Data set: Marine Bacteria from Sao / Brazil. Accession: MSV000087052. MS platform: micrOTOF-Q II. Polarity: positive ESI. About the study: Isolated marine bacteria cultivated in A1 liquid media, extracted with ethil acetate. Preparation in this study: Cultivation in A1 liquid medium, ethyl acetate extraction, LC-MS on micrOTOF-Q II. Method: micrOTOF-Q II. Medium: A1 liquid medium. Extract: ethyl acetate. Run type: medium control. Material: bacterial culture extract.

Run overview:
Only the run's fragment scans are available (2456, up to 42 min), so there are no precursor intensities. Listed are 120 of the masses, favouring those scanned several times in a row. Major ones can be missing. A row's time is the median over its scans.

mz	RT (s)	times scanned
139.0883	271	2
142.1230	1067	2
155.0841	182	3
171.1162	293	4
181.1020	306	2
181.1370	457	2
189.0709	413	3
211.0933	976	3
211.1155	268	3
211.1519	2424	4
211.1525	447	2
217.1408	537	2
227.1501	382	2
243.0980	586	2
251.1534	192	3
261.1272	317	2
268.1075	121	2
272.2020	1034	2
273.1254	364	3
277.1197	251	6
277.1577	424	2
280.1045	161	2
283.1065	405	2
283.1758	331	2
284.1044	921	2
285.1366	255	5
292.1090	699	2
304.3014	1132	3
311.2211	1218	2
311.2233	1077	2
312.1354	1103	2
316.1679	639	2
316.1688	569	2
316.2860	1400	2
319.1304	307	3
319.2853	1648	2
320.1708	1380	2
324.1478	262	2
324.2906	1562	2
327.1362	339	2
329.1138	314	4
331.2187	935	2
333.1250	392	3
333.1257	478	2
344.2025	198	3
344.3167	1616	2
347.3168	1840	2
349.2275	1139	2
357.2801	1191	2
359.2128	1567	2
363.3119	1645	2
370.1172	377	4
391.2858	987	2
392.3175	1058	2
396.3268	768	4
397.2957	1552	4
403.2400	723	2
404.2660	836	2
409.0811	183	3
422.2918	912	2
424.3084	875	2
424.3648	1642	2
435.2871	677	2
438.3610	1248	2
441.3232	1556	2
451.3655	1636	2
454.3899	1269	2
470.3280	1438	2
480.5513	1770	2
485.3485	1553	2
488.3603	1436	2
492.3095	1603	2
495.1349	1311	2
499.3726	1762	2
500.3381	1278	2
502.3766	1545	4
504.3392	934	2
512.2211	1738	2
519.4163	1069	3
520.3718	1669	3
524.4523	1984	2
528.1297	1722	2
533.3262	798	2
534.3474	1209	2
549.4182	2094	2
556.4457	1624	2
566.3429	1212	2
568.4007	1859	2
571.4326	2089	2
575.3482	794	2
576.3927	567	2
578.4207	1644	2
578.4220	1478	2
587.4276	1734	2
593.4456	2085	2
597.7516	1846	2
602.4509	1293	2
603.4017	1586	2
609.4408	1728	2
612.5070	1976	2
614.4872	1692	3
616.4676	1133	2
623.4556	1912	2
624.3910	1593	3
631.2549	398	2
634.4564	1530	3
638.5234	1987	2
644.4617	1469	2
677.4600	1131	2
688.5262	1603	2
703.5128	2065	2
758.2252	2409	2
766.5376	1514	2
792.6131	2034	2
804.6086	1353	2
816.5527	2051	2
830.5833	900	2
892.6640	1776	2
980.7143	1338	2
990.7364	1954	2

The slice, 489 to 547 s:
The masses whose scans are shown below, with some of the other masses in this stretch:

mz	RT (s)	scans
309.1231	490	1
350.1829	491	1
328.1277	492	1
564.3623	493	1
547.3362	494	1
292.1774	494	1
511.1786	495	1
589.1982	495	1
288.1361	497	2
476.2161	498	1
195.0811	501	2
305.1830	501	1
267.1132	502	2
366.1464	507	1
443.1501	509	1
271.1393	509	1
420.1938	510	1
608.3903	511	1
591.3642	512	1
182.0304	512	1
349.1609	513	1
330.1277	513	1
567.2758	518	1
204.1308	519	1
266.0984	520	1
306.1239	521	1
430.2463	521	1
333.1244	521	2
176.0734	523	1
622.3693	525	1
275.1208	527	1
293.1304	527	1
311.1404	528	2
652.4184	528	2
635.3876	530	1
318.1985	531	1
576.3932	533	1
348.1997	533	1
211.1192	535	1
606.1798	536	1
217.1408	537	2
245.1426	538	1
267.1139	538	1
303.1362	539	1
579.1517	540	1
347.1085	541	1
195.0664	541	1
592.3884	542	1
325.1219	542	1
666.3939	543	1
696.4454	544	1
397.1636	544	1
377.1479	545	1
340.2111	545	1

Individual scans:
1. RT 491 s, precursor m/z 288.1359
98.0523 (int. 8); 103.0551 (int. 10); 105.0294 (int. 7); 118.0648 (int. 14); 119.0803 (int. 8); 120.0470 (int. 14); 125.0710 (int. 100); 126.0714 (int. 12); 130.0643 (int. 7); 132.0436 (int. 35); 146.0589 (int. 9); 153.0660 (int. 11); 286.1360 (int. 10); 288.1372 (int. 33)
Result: Ion formula probably C15H18N3O3+. This scan alone may not settle the call.
Fragment ions:
103.0551 C8H7+
105.0294 C2H5N2O3+
118.0648 C8H8N+
119.0803 C4H11N2O2+
125.0710 C6H9N2O+
130.0643 C9H8N+
132.0436 C8H6NO+
146.0589 C9H8NO+
153.0660 C7H9N2O2+

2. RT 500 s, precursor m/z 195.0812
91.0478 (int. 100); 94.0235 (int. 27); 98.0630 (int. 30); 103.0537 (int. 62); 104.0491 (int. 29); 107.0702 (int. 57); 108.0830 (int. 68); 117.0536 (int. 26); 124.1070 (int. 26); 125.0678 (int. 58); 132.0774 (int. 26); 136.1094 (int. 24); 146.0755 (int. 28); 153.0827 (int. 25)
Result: Low-mass fragments fit 103.0537 C8H7+.

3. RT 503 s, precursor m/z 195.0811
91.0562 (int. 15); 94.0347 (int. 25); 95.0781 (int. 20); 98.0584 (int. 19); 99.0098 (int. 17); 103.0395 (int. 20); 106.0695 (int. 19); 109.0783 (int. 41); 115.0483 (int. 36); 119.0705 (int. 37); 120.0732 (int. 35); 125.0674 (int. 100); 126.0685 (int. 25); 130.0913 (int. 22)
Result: Mass differences fit C3H2O3 to 109.0783.

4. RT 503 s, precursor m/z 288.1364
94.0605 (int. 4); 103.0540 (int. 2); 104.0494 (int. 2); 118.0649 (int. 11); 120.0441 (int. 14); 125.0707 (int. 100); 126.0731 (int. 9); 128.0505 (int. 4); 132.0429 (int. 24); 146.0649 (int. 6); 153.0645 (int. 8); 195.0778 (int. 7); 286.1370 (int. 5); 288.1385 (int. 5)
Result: Ion formula probably C15H18N3O3+.
Fragment ions:
118.0649 C8H8N+
120.0441 C7H6NO+
125.0707 C6H9N2O+
132.0429 C8H6NO+
153.0645 C7H9N2O2+

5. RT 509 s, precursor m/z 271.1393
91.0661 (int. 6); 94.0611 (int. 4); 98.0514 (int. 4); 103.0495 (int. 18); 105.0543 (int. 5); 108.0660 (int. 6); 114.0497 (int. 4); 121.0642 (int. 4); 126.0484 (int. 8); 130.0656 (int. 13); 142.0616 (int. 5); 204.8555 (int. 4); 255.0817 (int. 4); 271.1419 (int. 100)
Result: Low-mass fragments fit 105.0543 C4H9O3+.

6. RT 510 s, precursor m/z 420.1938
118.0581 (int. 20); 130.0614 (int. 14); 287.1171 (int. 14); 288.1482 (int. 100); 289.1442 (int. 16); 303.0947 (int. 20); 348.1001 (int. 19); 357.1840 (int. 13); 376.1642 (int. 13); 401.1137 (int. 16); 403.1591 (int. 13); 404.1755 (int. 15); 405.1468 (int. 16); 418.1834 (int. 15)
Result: Best formula C21H26FN3O5 as [M+H]+; not identified further.
Fragment ions:
130.0614 C4H8N3O2+
303.0947 C15H15N2O5+
348.1001 C16H15FN3O5+ (loss of C5H12)
376.1642 C19H23FN3O4+ (loss of C2H4O)

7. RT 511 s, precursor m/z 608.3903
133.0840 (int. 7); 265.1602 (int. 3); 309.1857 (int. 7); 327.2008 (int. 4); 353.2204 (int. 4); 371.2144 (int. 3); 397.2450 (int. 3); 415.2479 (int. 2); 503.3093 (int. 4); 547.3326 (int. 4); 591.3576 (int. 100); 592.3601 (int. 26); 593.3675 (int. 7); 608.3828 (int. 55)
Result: Likely HO-PEG13-OH, OCCOCCOCCOCCOCCOCCOCCOCCOCCOCCOCCOCCOCCO (C26H54O14, [M+NH4]+).
Fragment ions:
133.0840 C6H13O3+ (*CCOCCOCCO)
309.1857 C21H25O2+
547.3326 C24H51O13+ (*OCCOCCOCCOCCOCCOCCOCCOCCOCCOCCOCCOCCO)
591.3576 C26H55O14+ (loss of NH3)
608.3828 C26H58NO14+ precursor
Candidates for C26H54O14 [M+NH4]+, with the chance of each:
HO-PEG13-OH, OCCOCCOCCOCCOCCOCCOCCOCCOCCOCCOCCOCCOCCO (75%)
something else (25%)

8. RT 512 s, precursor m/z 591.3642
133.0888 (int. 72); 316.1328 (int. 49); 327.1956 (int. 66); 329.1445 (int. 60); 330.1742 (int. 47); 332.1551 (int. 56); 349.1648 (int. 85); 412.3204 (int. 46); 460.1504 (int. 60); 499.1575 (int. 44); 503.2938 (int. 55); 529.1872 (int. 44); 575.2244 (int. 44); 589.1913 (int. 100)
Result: Appears at about the same time as scan 7, and together they fit one molecule, C26H54O14, as [M+NH4]+ there and [M+H]+ here. So this ion is probably C26H55O14+.

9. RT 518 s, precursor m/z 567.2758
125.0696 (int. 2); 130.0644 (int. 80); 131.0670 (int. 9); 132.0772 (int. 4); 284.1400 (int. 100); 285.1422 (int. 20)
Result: Composition C32H35N6O4+; not identified further. Likely class: Carboxylic acids and derivatives.
Fragment ions:
130.0644 C9H8N+

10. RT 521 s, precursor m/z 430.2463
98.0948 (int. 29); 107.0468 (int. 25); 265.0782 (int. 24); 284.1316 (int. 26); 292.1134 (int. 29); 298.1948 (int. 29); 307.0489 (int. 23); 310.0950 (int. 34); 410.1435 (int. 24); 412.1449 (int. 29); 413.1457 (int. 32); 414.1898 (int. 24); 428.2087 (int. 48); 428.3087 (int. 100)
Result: Low-mass fragments fit 98.0948 C6H12N+.

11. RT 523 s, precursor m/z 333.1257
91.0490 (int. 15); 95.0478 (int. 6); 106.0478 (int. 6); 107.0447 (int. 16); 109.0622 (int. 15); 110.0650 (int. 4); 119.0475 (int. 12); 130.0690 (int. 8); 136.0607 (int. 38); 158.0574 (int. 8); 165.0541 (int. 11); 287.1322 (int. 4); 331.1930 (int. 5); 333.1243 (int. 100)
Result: Low-mass fragments fit 106.0478 C3H8NO3+.

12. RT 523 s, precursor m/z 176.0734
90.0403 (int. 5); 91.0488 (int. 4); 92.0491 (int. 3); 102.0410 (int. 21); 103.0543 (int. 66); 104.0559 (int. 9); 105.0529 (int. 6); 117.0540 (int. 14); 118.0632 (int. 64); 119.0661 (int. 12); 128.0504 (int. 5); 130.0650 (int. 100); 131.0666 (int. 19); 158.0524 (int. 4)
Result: Unassigned.

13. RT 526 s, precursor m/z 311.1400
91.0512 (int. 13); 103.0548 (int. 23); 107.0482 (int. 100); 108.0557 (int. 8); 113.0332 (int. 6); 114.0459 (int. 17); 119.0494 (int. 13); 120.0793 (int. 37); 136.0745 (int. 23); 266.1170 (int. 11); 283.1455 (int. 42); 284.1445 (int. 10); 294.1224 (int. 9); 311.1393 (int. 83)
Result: Likely cyclo(L-Tyr-Phe), O=C1NC(Cc2ccc(O)cc2)C(=O)NC1Cc1ccccc1 or a close isomer (C18H18N2O3, [M+H]+). Likely class: Carboxylic acids and derivatives.
Fragment ions:
91.0512 C2H7N2O2+
103.0548 C8H7+
107.0482 C7H7O+
113.0332 C4H5N2O2+
119.0494 C8H7O+
120.0793 C8H10N+
136.0745 C8H10NO+
266.1170 C17H16NO2+ (loss of CH3NO)
311.1393 C18H19N2O3+ precursor

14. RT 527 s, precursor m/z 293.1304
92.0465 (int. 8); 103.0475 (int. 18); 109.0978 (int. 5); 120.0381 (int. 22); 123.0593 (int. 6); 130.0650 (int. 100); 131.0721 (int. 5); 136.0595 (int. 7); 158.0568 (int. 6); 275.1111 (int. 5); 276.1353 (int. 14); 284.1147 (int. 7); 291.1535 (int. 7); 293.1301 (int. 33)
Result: Ion formula probably C18H17N2O2+.
Fragment ions:
130.0650 C9H8N+
293.1301 C18H17N2O2+ precursor

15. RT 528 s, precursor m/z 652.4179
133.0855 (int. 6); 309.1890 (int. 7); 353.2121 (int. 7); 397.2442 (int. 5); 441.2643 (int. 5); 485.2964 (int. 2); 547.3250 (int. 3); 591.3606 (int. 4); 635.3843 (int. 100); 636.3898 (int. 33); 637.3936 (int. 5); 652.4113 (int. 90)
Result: Likely HO-PEG14-OH, OCCOCCOCCOCCOCCOCCOCCOCCOCCOCCOCCOCCOCCOCCO (C28H58O15, [M+NH4]+). Likely class: Organooxygen compounds.
Fragment ions:
133.0855 C6H13O3+ (*CCOCCOCCO)
309.1890 C14H29O7+ (*CCOCCOCCOCCOCCOCCOCCO)
591.3606 C26H55O14+ (*OCCOCCOCCOCCOCCOCCOCCOCCOCCOCCOCCOCCOCCO)
635.3843 C28H59O15+ (loss of NH3)
652.4113 C28H62NO15+ precursor
Candidates for C28H58O15 [M+NH4]+, with the chance of each:
HO-PEG14-OH, OCCOCCOCCOCCOCCOCCOCCOCCOCCOCCOCCOCCOCCOCCO (78%)
something else (22%)

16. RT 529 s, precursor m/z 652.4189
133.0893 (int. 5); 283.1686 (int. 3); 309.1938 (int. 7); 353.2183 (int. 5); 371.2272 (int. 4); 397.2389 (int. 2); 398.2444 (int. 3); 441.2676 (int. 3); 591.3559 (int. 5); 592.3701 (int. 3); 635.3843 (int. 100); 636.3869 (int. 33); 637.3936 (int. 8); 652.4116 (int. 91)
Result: Likely HO-PEG14-OH, OCCOCCOCCOCCOCCOCCOCCOCCOCCOCCOCCOCCOCCOCCO (C28H58O15, [M+NH4]+). Likely class: Organooxygen compounds.
Fragment ions:
591.3559 C26H55O14+ (*OCCOCCOCCOCCOCCOCCOCCOCCOCCOCCOCCOCCOCCO)
635.3843 C28H59O15+ (loss of NH3)
652.4116 C28H62NO15+ precursor
Candidates for C28H58O15 [M+NH4]+, with the chance of each:
HO-PEG14-OH, OCCOCCOCCOCCOCCOCCOCCOCCOCCOCCOCCOCCOCCOCCO (78%)
something else (22%)

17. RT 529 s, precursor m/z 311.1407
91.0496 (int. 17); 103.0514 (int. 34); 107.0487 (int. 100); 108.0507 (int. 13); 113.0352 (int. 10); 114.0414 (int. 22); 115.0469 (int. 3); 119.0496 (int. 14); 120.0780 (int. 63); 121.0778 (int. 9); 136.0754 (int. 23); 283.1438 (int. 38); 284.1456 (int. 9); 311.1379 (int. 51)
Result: Likely cyclo(L-Tyr-Phe), O=C1NC(Cc2ccc(O)cc2)C(=O)NC1Cc1ccccc1 or a close isomer (C18H18N2O3, [M+H]+).
Fragment ions:
91.0496 C2H7N2O2+
107.0487 C7H7O+
113.0352 C4H5N2O2+
119.0496 C8H7O+
136.0754 C8H10NO+
283.1438 C17H19N2O2+ (loss of CO)
311.1379 C18H19N2O3+ precursor

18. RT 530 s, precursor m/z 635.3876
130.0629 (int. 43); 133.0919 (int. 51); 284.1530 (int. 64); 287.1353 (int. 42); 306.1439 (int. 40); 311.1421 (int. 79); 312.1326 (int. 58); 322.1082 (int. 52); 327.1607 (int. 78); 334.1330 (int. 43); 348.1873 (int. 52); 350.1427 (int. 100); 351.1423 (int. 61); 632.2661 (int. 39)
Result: Elutes with scan 15, and the two masses fit one molecule, C28H58O15, as [M+NH4]+ there and [M+H]+ here. So this ion is probably C28H59O15+.

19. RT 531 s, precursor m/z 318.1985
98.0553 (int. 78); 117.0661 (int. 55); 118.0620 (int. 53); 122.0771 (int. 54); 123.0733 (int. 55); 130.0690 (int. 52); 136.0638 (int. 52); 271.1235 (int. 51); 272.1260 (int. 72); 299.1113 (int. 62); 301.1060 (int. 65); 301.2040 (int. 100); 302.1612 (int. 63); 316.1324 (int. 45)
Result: No annotation.

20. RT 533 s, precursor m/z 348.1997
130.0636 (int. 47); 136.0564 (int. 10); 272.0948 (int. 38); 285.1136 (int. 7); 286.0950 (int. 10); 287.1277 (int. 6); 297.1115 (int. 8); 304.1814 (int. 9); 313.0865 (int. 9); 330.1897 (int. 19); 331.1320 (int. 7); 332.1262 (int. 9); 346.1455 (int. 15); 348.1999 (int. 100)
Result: Not annotated.

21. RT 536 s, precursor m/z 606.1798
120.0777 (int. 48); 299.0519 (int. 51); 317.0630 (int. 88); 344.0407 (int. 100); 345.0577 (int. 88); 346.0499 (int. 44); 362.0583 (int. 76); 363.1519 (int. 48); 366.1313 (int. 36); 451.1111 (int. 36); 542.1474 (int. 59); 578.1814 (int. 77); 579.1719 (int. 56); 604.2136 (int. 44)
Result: Mass differences fit CO to 578.1814. Formula candidates: C28H32NO14+, score 0.14.

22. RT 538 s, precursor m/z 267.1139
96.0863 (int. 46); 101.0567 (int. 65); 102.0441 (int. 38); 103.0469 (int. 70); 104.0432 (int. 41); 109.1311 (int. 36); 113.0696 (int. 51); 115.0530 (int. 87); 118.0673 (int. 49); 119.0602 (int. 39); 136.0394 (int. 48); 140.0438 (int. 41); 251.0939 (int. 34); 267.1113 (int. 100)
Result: Ion formula probably C16H15N2O2+. Some main peaks are unassigned, so the spectrum may be mixed.

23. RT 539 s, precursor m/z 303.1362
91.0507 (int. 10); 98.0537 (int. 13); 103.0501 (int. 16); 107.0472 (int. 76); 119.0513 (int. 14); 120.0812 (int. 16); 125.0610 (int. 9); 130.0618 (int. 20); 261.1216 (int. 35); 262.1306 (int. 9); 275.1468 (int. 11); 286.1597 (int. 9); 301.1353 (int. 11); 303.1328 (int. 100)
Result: Mass differences fit C2H2O to 261.1216. Formula candidates: C16H19N2O4+, score 0.42.

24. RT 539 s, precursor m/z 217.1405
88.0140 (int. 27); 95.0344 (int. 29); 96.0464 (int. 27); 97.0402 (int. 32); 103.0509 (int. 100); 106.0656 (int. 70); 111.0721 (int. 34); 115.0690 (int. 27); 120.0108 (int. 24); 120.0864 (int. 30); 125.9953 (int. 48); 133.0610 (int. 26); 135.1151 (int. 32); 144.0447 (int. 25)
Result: No confident match or formula.

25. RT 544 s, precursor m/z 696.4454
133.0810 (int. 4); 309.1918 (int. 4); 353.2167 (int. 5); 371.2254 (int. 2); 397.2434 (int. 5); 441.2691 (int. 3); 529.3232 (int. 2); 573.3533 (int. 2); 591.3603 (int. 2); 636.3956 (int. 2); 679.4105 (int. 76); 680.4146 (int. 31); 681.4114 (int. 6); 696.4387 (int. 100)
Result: Tentatively HO-PEG15-OH, OCCOCCOCCOCCOCCOCCOCCOCCOCCOCCOCCOCCOCCOCCOCCO (C30H62O16, [M+NH4]+).
Fragment ions:
353.2167 C16H33O8+
679.4105 C30H63O16+ (loss of NH3)
696.4387 C30H66NO16+ precursor
Candidates for C30H62O16 [M+NH4]+, with the chance of each:
HO-PEG15-OH, OCCOCCOCCOCCOCCOCCOCCOCCOCCOCCOCCOCCOCCOCCOCCO (56%)
something else (44%)

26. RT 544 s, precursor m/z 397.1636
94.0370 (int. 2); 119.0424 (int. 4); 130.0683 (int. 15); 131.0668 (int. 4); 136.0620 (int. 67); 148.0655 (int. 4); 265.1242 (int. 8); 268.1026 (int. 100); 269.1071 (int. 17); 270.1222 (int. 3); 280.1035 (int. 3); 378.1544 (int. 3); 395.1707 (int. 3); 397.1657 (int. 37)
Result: C19H21N6O4+; most likely C19H20N6O4 as [M+H]+. No structure assigned. Likely class: Purine nucleosides.
Fragment ions:
136.0620 C5H6N5+
268.1026 C10H14N5O4+
Candidates for C19H20N6O4 [M+H]+, with the chance of each:
OCC1OC(n2cnc3c(NCc4c[nH]c5ccccc45)ncnc32)C(O)C1O (in silico) (17%)
something else (83%)

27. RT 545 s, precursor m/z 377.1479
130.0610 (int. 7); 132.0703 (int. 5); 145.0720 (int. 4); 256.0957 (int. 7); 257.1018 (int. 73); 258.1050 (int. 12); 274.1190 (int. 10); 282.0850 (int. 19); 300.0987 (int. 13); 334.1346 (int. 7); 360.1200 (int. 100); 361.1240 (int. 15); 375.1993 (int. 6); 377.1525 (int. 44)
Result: Likely Riboflavin, Cc1cc2nc3c(=O)[nH]c(=O)nc-3n(CC(O)C(O)C(O)CO)c2cc1C (C17H20N4O6, [M+H]+).
Fragment ions:
130.0610 C4H8N3O2+
145.0720 C4H9N4O2+
256.0957 C15H14NO3+
274.1190 C14H16N3O3+
282.0850 C15H12N3O3+
300.0987 C15H14N3O4+ (loss of C2H7NO2)
360.1200 C17H18N3O6+ (loss of NH3)
Candidates for C17H20N4O6 [M+H]+, with the chance of each:
Riboflavin, Cc1cc2nc3c(=O)[nH]c(=O)nc-3n(CC(O)C(O)C(O)CO)c2cc1C (73%)
Cc1cc(CC(O)C(O)C(O)CO)c2nc3[nH]c(=O)[nH]c(=O)c3nc2c1C (5%)
something else (22%)

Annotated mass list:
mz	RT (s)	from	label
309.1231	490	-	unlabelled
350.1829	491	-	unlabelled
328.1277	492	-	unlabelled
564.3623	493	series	probably an ethoxylated polymer, one of a series 44.026 Da apart in neutral mass
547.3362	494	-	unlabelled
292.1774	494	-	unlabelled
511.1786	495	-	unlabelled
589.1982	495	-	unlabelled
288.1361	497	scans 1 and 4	tentatively C15H18N3O3+
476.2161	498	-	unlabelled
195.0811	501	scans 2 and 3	unlabelled
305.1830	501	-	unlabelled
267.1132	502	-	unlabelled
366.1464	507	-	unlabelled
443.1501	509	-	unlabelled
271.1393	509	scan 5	unlabelled
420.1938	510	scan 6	probably C21H26FN3O5 [M+H]+
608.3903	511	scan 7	likely HO-PEG13-OH, C26H54O14 [M+NH4]+, usually a lab contaminant
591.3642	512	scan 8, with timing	probably [M+H]+ of the molecule that gives 608.3903 (likely HO-PEG13-OH), usually a lab contaminant
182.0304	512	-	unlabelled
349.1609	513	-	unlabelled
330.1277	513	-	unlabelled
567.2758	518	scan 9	C32H35N6O4+
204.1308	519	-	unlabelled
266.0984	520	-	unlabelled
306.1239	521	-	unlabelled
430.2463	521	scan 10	unlabelled
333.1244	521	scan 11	unlabelled
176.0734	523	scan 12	unlabelled
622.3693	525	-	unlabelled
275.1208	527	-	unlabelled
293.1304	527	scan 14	tentatively C18H17N2O2+
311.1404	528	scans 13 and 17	likely cyclo(L-Tyr-Phe) or an isomer, C18H18N2O3 [M+H]+
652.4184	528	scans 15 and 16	likely HO-PEG14-OH, C28H58O15 [M+NH4]+, usually a lab contaminant
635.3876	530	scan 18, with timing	probably [M+H]+ of the molecule that gives 652.4184 (likely HO-PEG14-OH), usually a lab contaminant
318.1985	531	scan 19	unlabelled
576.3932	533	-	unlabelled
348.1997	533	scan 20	unlabelled
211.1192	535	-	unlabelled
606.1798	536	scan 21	unlabelled
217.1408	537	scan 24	unlabelled
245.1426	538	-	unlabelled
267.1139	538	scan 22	tentatively C16H15N2O2+ (the spectrum may be mixed)
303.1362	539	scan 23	unlabelled
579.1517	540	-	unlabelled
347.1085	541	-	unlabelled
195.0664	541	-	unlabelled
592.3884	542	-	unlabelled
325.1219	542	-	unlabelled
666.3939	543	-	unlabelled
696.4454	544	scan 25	tentatively HO-PEG15-OH, C30H62O16 [M+NH4]+, usually a lab contaminant
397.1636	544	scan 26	probably C19H20N6O4 [M+H]+
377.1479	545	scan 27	likely Riboflavin, C17H20N4O6 [M+H]+
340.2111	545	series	probably an ethoxylated polymer, one of a series 44.026 Da apart in neutral mass

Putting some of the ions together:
- At 511 s, 2 masses probably come from one molecule, likely HO-PEG13-OH (C26H54O14), usually a lab contaminant: 608.3903 [M+NH4]+ and 591.3642 [M+H]+.
- At 528 s, 2 masses probably come from one molecule, likely HO-PEG14-OH (C28H58O15), usually a lab contaminant: 652.4184 [M+NH4]+ and 635.3876 [M+H]+.